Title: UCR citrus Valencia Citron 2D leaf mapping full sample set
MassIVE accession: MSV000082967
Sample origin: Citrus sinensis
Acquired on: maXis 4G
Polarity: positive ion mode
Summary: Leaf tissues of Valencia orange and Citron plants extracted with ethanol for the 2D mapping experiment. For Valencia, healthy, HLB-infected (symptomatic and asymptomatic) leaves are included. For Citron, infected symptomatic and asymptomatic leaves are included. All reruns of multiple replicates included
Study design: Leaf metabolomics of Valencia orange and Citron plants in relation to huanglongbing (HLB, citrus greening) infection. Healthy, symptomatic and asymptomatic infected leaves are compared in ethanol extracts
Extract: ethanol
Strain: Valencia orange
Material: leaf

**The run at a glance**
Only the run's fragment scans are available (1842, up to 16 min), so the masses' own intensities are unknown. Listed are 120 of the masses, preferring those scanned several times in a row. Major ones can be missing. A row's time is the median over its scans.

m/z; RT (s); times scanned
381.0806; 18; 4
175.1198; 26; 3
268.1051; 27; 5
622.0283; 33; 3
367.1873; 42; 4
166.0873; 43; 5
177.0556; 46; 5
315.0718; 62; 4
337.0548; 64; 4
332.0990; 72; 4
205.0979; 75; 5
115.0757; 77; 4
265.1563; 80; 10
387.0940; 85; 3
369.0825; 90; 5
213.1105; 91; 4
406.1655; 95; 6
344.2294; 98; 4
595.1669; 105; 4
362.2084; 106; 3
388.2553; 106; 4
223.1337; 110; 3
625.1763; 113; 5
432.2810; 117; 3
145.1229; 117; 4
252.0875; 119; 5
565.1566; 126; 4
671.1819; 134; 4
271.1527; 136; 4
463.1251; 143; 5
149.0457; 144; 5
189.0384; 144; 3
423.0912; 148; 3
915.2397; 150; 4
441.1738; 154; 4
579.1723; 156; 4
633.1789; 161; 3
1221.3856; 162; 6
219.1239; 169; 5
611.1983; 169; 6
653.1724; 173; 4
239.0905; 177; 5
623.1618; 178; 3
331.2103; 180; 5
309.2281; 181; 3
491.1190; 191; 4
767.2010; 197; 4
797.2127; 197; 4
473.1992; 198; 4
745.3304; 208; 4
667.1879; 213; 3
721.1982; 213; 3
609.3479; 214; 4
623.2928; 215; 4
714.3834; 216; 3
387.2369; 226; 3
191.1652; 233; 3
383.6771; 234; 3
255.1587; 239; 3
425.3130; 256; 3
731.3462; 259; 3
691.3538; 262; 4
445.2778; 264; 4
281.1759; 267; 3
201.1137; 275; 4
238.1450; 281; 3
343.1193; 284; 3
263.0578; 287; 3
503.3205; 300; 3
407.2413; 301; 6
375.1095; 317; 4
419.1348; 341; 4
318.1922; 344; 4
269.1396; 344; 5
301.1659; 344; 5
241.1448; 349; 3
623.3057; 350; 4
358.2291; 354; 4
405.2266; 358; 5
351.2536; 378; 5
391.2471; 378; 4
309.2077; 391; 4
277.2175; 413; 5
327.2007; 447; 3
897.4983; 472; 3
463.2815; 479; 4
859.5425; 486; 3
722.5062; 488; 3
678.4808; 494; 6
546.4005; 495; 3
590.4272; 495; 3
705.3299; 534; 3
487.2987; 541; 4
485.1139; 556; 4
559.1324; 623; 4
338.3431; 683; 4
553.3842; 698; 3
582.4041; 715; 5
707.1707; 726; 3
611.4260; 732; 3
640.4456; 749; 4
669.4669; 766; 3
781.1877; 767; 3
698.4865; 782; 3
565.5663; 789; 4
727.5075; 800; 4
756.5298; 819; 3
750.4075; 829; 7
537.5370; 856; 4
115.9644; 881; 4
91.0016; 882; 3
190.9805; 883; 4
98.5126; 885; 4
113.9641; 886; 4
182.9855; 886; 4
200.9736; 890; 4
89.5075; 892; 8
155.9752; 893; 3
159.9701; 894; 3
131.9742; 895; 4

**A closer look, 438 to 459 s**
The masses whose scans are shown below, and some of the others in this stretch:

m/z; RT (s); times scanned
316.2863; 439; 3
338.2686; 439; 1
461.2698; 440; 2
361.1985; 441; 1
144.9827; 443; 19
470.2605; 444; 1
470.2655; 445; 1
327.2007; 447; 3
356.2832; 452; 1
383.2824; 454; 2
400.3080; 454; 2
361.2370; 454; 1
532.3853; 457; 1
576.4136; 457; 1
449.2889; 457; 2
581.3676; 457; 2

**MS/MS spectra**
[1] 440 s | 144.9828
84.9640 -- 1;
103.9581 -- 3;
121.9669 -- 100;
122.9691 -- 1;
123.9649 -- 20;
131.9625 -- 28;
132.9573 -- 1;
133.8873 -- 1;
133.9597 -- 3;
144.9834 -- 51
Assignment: Reads as inorganic or metal-containing ion.

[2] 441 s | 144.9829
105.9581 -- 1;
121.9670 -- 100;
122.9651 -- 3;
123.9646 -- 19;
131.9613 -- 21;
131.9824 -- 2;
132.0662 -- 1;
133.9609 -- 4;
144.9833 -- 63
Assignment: Reads as inorganic or metal-containing ion.

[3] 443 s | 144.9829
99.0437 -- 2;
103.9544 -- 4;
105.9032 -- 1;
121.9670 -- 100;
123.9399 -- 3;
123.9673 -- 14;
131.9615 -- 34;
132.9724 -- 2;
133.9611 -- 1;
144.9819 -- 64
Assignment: Reads as inorganic or metal-containing ion.

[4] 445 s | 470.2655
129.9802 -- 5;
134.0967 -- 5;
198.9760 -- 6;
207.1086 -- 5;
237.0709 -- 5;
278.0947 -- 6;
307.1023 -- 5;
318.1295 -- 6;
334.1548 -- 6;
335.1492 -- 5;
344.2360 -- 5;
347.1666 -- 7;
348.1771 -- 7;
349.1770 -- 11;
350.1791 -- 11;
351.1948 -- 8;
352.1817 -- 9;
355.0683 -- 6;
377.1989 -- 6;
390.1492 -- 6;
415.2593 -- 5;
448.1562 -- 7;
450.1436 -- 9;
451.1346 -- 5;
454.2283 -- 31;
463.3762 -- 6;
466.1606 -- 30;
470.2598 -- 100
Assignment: Not annotated.

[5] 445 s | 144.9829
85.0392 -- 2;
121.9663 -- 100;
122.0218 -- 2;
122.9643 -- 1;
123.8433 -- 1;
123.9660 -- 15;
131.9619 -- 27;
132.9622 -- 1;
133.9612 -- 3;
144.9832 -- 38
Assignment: Reads as inorganic or metal-containing ion.

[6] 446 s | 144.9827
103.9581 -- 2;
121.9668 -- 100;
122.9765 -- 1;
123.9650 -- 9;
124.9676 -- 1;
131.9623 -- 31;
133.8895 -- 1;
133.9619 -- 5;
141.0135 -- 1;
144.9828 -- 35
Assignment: Reads as inorganic or metal-containing ion.

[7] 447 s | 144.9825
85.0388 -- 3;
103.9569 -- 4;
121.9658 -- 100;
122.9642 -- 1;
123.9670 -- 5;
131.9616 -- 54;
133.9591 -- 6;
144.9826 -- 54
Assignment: Reads as inorganic or metal-containing ion.

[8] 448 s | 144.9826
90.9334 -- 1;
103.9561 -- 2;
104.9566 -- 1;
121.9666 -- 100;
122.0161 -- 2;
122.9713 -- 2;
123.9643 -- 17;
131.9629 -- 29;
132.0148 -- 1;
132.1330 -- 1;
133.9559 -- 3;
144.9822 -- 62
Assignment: Reads as inorganic or metal-containing ion.

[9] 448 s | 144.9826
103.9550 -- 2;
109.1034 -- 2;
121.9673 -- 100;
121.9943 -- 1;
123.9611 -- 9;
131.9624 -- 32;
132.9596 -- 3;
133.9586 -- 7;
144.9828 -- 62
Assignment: Reads as inorganic or metal-containing ion.

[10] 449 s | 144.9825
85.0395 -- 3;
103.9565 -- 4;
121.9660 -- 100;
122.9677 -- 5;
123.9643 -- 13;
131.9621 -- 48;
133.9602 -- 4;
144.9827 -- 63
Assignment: Reads as inorganic or metal-containing ion.

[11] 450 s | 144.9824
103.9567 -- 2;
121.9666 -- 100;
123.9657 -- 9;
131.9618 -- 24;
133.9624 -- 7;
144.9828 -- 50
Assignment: Reads as inorganic or metal-containing ion.

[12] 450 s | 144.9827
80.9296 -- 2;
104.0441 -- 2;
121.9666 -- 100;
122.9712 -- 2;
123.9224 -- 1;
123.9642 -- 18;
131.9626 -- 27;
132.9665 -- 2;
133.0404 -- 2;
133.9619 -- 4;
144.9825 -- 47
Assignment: Reads as inorganic or metal-containing ion.

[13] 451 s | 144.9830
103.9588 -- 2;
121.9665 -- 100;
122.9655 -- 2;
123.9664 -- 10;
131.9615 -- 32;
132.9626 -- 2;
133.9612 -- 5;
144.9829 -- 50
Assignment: Reads as inorganic or metal-containing ion.

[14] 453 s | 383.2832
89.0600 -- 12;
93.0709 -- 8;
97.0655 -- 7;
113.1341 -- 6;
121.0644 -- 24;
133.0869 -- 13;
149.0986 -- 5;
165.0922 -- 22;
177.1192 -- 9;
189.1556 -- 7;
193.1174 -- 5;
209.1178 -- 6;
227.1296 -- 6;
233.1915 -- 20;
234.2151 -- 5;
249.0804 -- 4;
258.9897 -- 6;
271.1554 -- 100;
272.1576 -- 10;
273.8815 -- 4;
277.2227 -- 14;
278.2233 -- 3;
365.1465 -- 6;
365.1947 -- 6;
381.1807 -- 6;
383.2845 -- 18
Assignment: Ion C22H39O5+, likely [M+H]+ of C22H38O5; structure open. A better scan would help confirm this.
Peak formulas, by exact mass:
- 93.0709 C7H9+
- 97.0655 C6H9O+
- 113.1341 C8H17+
- 121.0644 C8H9O+
- 165.0922 C10H13O2+
- 209.1178 C12H17O3+
- 227.1296 C12H19O4+
- 233.1915 C16H25O+
- 271.1554 C14H23O5+
- 383.2845 C22H39O5+ precursor

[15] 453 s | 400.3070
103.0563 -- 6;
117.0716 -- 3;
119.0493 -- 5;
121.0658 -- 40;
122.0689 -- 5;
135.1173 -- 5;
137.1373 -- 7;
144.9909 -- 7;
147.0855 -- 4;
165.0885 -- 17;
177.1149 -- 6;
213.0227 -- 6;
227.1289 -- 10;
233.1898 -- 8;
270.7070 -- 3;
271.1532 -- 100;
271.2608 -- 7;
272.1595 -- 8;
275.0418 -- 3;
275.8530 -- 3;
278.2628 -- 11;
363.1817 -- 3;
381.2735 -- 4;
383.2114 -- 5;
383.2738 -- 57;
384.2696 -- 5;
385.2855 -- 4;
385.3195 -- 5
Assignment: Appears at about the same time as scan 14, and together they fit one molecule, C22H38O5, as [M+H]+ there and [M+NH4]+ here. So this ion is probably C22H42NO5+.
Peak formulas, by exact mass:
- 119.0493 C8H7O+
- 121.0658 C8H9O+
- 135.1173 C10H15+
- 227.1289 C12H19O4+
- 271.1532 C14H23O5+

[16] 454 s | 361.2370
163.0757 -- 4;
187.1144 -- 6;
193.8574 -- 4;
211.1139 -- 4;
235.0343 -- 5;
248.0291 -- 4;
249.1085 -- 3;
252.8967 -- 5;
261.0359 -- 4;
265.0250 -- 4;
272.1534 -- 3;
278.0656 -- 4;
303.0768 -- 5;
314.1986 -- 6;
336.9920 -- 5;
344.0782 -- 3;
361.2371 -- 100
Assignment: Best ion formula, uncertain: C20H34NaO4+. A better scan would help confirm this.

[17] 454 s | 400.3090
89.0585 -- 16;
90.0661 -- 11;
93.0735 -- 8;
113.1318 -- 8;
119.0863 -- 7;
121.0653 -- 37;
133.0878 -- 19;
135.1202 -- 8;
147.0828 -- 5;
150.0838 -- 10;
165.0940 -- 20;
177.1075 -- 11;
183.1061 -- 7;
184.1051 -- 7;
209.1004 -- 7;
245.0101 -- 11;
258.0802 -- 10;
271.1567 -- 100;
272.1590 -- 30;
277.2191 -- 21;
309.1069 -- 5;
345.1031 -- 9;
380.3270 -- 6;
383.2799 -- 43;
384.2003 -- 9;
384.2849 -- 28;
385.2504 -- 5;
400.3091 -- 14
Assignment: Comes out with scan 14, and the two masses fit one molecule, C22H38O5, as [M+H]+ there and [M+NH4]+ here. Tentatively Triton X-45(n=4), CC(C)(C)CC(C)(C)c1ccc(OCCOCCOCCOCCO)cc1 (C22H38O5, [M+NH4]+). Class: Benzene and substituted derivatives. A better scan would help confirm this.
Ranked candidates for C22H38O5 [M+NH4]+:
- Triton X-45(n=4), CC(C)(C)CC(C)(C)c1ccc(OCCOCCOCCOCCO)cc1 0.50
- none of these 0.50
Peak formulas, by exact mass:
- 113.1318 C8H17+
- 119.0863 C9H11+
- 121.0653 C8H9O+
- 271.1567 C14H23O5+
- 383.2799 C22H39O5+ (loss of NH3)
- 400.3091 C22H42NO5+ precursor

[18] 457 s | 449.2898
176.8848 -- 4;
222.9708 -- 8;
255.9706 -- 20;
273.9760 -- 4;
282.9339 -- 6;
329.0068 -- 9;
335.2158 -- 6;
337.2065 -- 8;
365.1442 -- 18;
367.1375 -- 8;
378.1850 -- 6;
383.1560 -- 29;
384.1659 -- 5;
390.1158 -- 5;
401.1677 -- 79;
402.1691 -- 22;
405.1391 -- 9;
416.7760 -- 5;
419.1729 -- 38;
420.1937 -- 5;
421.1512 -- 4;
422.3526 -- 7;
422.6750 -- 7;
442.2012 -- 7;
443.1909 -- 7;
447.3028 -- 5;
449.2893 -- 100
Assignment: Best ion formula, uncertain: C24H42NaO6+. Another ion of the same compound would help confirm this. Much of the strong signal is not assigned to this ion.

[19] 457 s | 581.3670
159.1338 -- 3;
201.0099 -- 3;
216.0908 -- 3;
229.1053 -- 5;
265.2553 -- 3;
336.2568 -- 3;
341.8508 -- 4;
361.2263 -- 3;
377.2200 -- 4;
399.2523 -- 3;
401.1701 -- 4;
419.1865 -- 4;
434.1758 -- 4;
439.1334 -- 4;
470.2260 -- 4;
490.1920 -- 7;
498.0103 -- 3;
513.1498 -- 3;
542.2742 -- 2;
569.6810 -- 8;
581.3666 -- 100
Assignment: Best ion formula, uncertain: C30H54NaO9+. Another ion of the same compound would help confirm this.

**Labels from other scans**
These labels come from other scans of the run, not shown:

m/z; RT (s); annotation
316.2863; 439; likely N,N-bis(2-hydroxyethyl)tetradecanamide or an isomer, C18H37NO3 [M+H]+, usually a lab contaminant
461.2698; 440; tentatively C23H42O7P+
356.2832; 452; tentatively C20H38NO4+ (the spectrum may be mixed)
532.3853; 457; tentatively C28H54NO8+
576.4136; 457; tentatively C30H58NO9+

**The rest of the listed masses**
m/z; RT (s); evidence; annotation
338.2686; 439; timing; probably [M+Na]+ of the molecule that gives 316.2863 (likely N,N-bis(2-hydroxyethyl)tetradecanamide or an isomer), usually a lab contaminant
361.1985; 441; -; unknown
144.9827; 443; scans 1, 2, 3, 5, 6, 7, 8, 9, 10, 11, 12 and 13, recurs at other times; probably an inorganic or metal-containing ion (perhaps background, or a peak's tail)
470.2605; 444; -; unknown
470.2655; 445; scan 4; unknown
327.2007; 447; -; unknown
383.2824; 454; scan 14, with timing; probably [M+H]+ of the molecule that gives 400.3080 (tentatively Triton X-45(n=4)), usually a lab contaminant
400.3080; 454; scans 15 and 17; tentatively Triton X-45(n=4), C22H38O5 [M+NH4]+, usually a lab contaminant
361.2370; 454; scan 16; tentatively C20H34NaO4+
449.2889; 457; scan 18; tentatively C24H42NaO6+ (the spectrum may be mixed)
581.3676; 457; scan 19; tentatively C30H54NaO9+

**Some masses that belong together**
- At 439 s, 2 masses probably come from one molecule, likely N,N-bis(2-hydroxyethyl)tetradecanamide or an isomer (C18H37NO3), usually a lab contaminant: 316.2863 [M+H]+ and 338.2686 [M+Na]+.
- At 454 s, 2 masses probably come from one molecule, tentatively Triton X-45(n=4) (C22H38O5), usually a lab contaminant: 400.3080 [M+NH4]+ and 383.2824 [M+H]+.